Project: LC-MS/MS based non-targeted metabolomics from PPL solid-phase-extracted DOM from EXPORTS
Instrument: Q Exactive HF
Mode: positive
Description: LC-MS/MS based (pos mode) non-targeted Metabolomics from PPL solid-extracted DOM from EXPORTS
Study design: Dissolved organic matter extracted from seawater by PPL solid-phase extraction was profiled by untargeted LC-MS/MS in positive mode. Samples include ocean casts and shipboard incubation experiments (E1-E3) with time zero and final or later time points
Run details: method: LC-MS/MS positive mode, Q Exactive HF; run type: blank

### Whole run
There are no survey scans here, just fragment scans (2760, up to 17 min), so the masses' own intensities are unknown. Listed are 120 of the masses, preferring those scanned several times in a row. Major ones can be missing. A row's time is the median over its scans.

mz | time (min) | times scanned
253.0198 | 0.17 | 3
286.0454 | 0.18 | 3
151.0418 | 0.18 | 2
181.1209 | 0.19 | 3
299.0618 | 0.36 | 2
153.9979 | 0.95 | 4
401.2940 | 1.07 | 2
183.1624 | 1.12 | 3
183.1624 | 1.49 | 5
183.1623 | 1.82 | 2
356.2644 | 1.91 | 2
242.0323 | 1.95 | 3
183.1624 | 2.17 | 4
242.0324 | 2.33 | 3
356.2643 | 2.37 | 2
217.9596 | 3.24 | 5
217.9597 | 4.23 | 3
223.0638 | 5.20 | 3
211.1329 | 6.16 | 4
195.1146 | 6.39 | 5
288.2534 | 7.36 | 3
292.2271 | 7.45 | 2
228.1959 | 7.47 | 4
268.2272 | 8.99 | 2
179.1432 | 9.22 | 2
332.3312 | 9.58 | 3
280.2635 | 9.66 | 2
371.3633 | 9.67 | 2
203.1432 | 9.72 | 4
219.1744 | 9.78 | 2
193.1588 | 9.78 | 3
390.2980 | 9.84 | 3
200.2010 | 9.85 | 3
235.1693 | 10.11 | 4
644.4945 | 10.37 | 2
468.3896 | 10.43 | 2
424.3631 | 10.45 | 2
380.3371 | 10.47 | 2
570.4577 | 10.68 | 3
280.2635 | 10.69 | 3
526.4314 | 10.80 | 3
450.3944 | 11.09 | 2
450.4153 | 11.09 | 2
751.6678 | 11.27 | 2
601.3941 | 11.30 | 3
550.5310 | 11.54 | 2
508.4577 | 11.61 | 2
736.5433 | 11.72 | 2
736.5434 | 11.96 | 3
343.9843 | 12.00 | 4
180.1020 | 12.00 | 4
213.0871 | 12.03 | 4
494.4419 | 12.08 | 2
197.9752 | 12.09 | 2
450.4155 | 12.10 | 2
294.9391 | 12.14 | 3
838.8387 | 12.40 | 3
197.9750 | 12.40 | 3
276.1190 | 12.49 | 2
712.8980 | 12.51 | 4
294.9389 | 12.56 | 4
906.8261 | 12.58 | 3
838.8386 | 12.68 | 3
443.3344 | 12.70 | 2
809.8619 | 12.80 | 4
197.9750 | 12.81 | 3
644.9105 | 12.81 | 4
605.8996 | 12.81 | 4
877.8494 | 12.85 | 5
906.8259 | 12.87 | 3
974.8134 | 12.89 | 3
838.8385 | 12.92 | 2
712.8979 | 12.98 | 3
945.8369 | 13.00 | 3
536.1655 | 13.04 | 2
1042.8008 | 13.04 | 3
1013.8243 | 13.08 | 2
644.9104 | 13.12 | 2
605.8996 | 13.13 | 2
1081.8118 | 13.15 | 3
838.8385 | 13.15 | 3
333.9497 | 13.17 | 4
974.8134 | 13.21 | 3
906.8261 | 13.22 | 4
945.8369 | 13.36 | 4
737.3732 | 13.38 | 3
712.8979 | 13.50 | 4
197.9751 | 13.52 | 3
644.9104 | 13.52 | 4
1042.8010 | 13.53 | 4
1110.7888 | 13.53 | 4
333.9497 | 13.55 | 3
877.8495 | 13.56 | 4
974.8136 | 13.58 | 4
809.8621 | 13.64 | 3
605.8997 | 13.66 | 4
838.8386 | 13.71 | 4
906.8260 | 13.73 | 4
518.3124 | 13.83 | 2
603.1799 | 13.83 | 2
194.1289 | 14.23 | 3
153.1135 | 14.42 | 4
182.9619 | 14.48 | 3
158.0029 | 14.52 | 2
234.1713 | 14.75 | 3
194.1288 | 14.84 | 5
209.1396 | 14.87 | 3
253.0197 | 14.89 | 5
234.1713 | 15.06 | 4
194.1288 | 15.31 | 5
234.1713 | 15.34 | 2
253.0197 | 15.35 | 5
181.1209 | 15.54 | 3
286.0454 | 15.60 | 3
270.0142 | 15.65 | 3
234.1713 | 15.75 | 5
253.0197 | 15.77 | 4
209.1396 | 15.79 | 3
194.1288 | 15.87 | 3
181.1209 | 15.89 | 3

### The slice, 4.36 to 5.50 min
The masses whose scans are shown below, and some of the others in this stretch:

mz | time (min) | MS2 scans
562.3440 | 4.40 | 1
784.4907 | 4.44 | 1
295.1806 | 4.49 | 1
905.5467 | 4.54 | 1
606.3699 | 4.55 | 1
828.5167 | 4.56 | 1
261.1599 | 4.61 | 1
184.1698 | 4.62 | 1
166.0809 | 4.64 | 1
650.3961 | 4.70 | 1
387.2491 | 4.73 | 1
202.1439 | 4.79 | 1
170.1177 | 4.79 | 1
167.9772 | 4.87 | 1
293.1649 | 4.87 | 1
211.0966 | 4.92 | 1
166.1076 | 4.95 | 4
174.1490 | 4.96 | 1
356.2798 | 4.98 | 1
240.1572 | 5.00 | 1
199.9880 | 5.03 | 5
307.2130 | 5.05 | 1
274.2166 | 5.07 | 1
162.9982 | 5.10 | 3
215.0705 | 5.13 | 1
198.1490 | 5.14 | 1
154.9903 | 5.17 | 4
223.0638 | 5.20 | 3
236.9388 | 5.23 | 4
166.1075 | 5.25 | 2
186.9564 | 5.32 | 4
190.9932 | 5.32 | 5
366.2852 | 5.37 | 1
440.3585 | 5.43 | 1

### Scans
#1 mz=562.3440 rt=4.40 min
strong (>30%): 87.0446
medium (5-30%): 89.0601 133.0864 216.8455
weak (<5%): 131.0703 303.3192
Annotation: C24H52NO13+; most likely C24H48O13 as [M+NH4]+. No structure assigned. (p = 0.97). Likely class: Organooxygen compounds.
Fragment ions:
87.0446 C4H7O2+
89.0601 C4H9O2+
133.0864 C6H13O3+
Ranked candidates for C24H48O13 [M+NH4]+:
CC(=O)OCCOCCOCCOCCOCCOCCOCCOCCOCCOCCOCCO (in silico), p=22%
something else, p=78%

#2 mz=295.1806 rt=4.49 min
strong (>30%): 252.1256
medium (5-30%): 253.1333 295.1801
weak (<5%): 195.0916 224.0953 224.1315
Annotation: C19H23N2O+; most likely C19H22N2O as [M+H]+. No structure assigned. (p = 0.98).
Fragment ions:
252.1256 C16H16N2O+•
295.1801 C19H23N2O+ precursor
Ranked candidates for C19H22N2O [M+H]+:
6-(3-ethyl-4-propoxyphenyl)-2-methyl-1H-benzimidazole, CCCOc1ccc(-c2ccc3nc(C)[nH]c3c2)cc1CC, p=41%
something else, p=59%

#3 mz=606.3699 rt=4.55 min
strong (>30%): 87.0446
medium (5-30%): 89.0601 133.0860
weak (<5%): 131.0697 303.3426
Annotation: C26H56NO14+; most likely C26H52O14 as [M+NH4]+. No structure assigned. (p = 0.99). Likely class: Carboxylic acids and derivatives.
Fragment ions:
87.0446 C4H7O2+
89.0601 C4H9O2+
133.0860 C6H13O3+
Ranked candidates for C26H52O14 [M+NH4]+:
CC(=O)OCCOCCOCCOCCOCCOCCOCCOCCOCCOCCOCCOCCO (in silico), p=23%
something else, p=77%

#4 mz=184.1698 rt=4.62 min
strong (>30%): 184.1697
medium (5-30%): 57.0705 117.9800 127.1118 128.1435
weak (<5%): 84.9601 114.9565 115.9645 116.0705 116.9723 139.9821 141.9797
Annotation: Composition C11H22NO+; not identified further. (p = 0.94).
Fragment ions:
57.0705 C4H9+
127.1118 C8H15O+
128.1435 C8H18N+
184.1697 C11H22NO+ precursor
Ranked candidates for C11H21NO [M+H]+:
N-cyclopropyloctanamide, CCCCCCCC(=O)NC1CC1, p=41%
2-heptyl-5-methyl-4,5-dihydro-1,3-oxazole, CCCCCCCC1=NCC(C)O1, p=5%
something else, p=54%

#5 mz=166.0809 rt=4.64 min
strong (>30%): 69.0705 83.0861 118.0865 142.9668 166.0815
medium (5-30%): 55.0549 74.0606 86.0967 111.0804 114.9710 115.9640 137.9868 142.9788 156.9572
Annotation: Formula: undetermined. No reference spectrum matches.

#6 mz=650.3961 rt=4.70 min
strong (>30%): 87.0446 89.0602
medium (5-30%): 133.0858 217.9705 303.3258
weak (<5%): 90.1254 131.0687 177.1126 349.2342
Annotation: Likely CC(=O)OCCOCCOCCOCCOCCOCCOCCOCCOCCOCCOCCOCCOCCO (C28H56O15, [M+NH4]+). (p = 0.74). Likely class: Carboxylic acids and derivatives.
Fragment ions:
87.0446 C4H7O2+
89.0602 C4H9O2+
133.0858 C6H13O3+
177.1126 C8H17O4+
Ranked candidates for C28H56O15 [M+NH4]+:
CC(=O)OCCOCCOCCOCCOCCOCCOCCOCCOCCOCCOCCOCCOCCO, p=74%
something else, p=26%

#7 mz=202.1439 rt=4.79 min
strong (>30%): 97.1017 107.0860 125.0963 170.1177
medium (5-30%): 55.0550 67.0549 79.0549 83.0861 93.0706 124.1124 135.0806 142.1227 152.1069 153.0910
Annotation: C10H20NO3+; most likely C10H19NO3 as [M+H]+. No structure assigned. (p = 0.99). Likely class: Fatty Acyls.
Fragment ions:
55.0550 C4H7+
67.0549 C5H7+
79.0549 C6H7+
83.0861 C6H11+
93.0706 C7H9+
97.1017 C7H13+
107.0860 C8H11+
124.1124 C8H14N+
125.0963 C8H13O+
135.0806 C9H11O+
142.1227 C8H16NO+
152.1069 C9H14NO+
153.0910 C9H13O2+
170.1177 C9H16NO2+
Ranked candidates for C10H19NO3 [M+H]+:
methyl 9-amino-9-oxononanoate, COC(=O)CCCCCCCC(N)=O, p=42%
10-amino-10-oxodecanoic acid, NC(=O)CCCCCCCCC(=O)O, p=3%
8-amino-3,6-dimethyl-8-oxooctanoic acid, CC(CCC(C)CC(=O)O)CC(N)=O, p=3%
something else, p=52%

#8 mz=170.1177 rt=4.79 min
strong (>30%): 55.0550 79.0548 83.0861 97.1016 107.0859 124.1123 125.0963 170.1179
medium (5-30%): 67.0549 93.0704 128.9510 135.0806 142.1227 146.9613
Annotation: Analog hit: Azelaic acid | O=C(O)CCCCCCCC(=O)O | [M+H-H2O]+ | delta -0.9840 | +HN -O. That gives C9H16NO2+. The scaffold is a hypothesis.
Fragment ions:
55.0550 C4H7+
67.0549 C5H7+
79.0548 C6H7+
83.0861 C6H11+
93.0704 C7H9+
97.1016 C7H13+
107.0859 C8H11+
124.1123 C8H14N+
125.0963 C8H13O+
135.0806 C9H11O+
170.1179 C9H16NO2+ precursor

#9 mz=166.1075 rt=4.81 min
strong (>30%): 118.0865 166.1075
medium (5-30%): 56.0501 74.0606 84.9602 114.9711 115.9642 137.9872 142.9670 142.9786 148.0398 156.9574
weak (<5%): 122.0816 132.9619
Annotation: Composition C6H16NO4+; not identified further. (p = 1.00).
Fragment ions:
56.0501 C3H6N+
74.0606 C3H8NO+
118.0865 C5H12NO2+
122.0816 C4H12NO3+
166.1075 C6H16NO4+ precursor
Ranked candidates for C6H15NO4 [M+H]+:
2-hydroxy-N,N-bis(2-hydroxyethyl)ethanamine oxide, [O-][N+](CCO)(CCO)CCO, p=45%
something else, p=55%

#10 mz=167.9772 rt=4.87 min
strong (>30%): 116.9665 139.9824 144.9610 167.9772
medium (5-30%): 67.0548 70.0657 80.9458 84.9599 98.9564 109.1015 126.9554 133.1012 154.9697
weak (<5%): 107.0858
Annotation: Reads as inorganic or metal-containing ion. (p = 0.80)

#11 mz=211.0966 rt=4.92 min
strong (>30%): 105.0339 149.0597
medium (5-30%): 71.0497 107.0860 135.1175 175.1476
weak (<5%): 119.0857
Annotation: C11H15O4+; most likely C11H14O4 as [M+H]+. No structure assigned. (p = 0.96). Likely class: Benzene and substituted derivatives.
Fragment ions:
71.0497 C4H7O+
105.0339 C7H5O+
107.0860 C8H11+
119.0857 C9H11+
149.0597 C9H9O2+
Ranked candidates for C11H14O4 [M+H]+:
2-(2-Hydroxyethoxy)ethyl benzoate, O=C(OCCOCCO)c1ccccc1, p=37%
something else, p=63%

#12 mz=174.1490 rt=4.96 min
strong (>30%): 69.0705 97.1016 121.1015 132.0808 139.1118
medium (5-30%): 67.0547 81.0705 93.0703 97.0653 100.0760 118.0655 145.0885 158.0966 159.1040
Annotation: C9H20NO2+; most likely C9H16O2 as [M+NH4]+. No structure assigned. (p = 0.83).
Fragment ions:
67.0547 C5H7+
69.0705 C5H9+
81.0705 C6H9+
93.0703 C7H9+
97.0653 C6H9O+
97.1016 C7H13+
121.1015 C9H13+
139.1118 C9H15O+

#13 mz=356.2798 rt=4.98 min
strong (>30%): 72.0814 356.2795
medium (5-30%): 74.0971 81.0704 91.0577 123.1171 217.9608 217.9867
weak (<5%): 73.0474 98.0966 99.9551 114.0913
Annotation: Composition C20H38NO4+; not identified further. (p = 1.00). Likely class: Fatty Acyls.
Fragment ions:
72.0814 C4H10N+
74.0971 C4H12N+
81.0704 C6H9+
98.0966 C6H12N+
114.0913 C6H12NO+
123.1171 C9H15+
356.2795 C20H38NO4+ precursor

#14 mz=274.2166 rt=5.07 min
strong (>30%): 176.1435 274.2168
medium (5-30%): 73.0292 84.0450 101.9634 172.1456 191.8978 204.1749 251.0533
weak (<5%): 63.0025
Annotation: C18H28NO+; most likely C18H27NO as [M+H]+. No structure assigned. (p = 0.93).
Fragment ions:
84.0450 C4H6NO+
176.1435 C12H18N+
204.1749 C14H22N+
274.2168 C18H28NO+ precursor

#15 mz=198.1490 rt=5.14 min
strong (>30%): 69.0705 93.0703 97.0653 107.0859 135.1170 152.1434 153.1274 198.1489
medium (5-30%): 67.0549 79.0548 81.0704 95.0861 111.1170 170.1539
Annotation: Composition C11H20NO2+; not identified further. (p = 1.00).
Fragment ions:
67.0549 C5H7+
69.0705 C5H9+
79.0548 C6H7+
81.0704 C6H9+
93.0703 C7H9+
95.0861 C7H11+
97.0653 C6H9O+
107.0859 C8H11+
111.1170 C8H15+
135.1170 C10H15+
152.1434 C10H18N+
153.1274 C10H17O+
170.1539 C10H20NO+
198.1489 C11H20NO2+ precursor

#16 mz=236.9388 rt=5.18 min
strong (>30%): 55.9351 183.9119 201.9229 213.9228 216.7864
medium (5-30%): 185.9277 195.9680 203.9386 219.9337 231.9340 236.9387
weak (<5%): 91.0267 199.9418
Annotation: Reads as inorganic or metal-containing ion. (p = 0.80)

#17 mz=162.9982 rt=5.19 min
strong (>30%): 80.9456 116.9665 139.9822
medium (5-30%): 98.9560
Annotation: Reads as inorganic or metal-containing ion. (p = 0.80)

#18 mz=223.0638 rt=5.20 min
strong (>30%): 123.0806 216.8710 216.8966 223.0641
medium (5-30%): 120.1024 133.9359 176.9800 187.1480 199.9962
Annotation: Formula: undetermined. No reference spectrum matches.

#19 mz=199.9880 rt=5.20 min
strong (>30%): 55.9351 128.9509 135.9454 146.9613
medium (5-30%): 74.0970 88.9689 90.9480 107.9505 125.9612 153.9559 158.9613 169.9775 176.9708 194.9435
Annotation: Reads as inorganic or metal-containing ion. (p = 0.80)

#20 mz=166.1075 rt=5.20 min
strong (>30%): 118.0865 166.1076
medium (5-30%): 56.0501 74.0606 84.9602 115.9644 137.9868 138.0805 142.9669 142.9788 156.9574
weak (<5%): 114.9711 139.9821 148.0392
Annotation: Composition C6H16NO4+; not identified further. (p = 1.00).
Fragment ions:
56.0501 C3H6N+
74.0606 C3H8NO+
118.0865 C5H12NO2+
166.1076 C6H16NO4+ precursor
Ranked candidates for C6H15NO4 [M+H]+:
2-hydroxy-N,N-bis(2-hydroxyethyl)ethanamine oxide, [O-][N+](CCO)(CCO)CCO, p=45%
something else, p=55%

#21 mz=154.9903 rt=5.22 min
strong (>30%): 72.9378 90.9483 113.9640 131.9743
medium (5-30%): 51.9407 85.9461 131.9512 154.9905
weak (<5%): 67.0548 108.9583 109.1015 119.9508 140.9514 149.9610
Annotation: Reads as inorganic or metal-containing ion. (p = 0.80)

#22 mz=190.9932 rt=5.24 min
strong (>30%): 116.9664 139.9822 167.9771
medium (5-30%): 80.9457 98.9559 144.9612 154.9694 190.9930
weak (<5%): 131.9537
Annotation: Reads as inorganic or metal-containing ion. (p = 0.80)

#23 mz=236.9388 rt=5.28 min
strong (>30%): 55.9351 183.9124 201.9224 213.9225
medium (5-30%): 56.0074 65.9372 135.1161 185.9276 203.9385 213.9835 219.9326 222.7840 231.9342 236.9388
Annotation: Reads as inorganic or metal-containing ion. (p = 0.80)

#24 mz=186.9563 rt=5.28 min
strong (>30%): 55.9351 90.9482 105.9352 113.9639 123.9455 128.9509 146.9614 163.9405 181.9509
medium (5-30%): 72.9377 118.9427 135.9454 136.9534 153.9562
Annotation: Reads as inorganic or metal-containing ion. (p = 0.80)

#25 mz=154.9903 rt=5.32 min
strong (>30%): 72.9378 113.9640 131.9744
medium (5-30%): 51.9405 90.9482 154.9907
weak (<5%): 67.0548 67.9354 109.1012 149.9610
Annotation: Reads as inorganic or metal-containing ion. (p = 0.80)

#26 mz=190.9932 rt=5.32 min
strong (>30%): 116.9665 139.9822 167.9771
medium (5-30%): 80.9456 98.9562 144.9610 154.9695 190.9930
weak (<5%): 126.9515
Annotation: Reads as inorganic or metal-containing ion. (p = 0.80)

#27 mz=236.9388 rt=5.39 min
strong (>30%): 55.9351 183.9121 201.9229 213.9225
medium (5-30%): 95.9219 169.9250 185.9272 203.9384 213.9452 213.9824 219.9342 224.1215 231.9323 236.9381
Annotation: Reads as inorganic or metal-containing ion. (p = 0.80)

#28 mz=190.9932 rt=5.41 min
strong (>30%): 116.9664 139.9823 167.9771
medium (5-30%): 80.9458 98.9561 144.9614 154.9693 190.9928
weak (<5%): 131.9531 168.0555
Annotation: Reads as inorganic or metal-containing ion. (p = 0.80)

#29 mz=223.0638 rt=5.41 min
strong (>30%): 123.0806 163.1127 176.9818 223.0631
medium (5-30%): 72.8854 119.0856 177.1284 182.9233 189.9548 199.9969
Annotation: Fragments with one fitting formula: 119.0856 C9H11+. Formula: undetermined. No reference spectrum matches.

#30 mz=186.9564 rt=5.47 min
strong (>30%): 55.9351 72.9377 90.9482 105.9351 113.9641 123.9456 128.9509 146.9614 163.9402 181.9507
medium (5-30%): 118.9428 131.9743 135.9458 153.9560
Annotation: Reads as inorganic or metal-containing ion. (p = 0.80)

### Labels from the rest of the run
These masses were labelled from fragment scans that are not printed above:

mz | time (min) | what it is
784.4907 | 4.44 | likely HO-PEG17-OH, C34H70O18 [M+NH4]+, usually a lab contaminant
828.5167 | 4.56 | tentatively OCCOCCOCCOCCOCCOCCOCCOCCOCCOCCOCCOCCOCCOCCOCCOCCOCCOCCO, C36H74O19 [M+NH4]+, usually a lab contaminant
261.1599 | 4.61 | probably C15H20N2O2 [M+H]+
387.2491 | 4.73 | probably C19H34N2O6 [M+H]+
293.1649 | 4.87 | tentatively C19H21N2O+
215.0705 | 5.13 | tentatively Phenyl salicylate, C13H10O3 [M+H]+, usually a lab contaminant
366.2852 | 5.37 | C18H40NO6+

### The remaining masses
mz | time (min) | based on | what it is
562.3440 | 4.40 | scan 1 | probably C24H48O13 [M+NH4]+, in a PEG-type series, so probably a contaminant
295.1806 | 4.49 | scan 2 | probably C19H22N2O [M+H]+
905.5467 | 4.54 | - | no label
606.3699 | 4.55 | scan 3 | probably C26H52O14 [M+NH4]+, in a PEG-type series, so probably a contaminant
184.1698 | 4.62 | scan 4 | C11H22NO+
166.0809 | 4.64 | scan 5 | no label
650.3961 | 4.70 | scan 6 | likely CC(=O)OCCOCCOCCOCCOCCOCCOCCOCCOCCOCCOCCOCCOCCO, C28H56O15 [M+NH4]+, usually a lab contaminant
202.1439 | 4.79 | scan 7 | probably C10H19NO3 [M+H]+
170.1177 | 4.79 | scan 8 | C9H16NO2+
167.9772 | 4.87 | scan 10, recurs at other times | probably an inorganic or metal-containing ion (perhaps background, or a peak's tail)
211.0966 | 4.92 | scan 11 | probably C11H14O4 [M+H]+
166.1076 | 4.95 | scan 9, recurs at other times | C6H16NO4+ (perhaps background, or a peak's tail)
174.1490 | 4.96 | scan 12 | probably C9H16O2 [M+NH4]+
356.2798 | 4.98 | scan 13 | C20H38NO4+
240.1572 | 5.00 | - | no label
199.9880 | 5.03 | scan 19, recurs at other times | probably an inorganic or metal-containing ion (perhaps background, or a peak's tail)
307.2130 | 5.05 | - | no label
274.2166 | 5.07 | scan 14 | probably C18H27NO [M+H]+
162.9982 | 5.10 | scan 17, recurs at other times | probably an inorganic or metal-containing ion (perhaps background, or a peak's tail)
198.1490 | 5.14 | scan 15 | C11H20NO2+
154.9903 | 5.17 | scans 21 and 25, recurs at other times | probably an inorganic or metal-containing ion (perhaps background, or a peak's tail)
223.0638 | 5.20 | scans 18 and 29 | no label
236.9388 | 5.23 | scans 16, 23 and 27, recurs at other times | probably an inorganic or metal-containing ion (perhaps background, or a peak's tail)
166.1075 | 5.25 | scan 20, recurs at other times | C6H16NO4+ (perhaps background, or a peak's tail)
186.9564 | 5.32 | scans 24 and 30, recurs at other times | probably an inorganic or metal-containing ion (perhaps background, or a peak's tail)
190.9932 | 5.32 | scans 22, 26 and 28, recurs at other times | probably an inorganic or metal-containing ion (perhaps background, or a peak's tail)
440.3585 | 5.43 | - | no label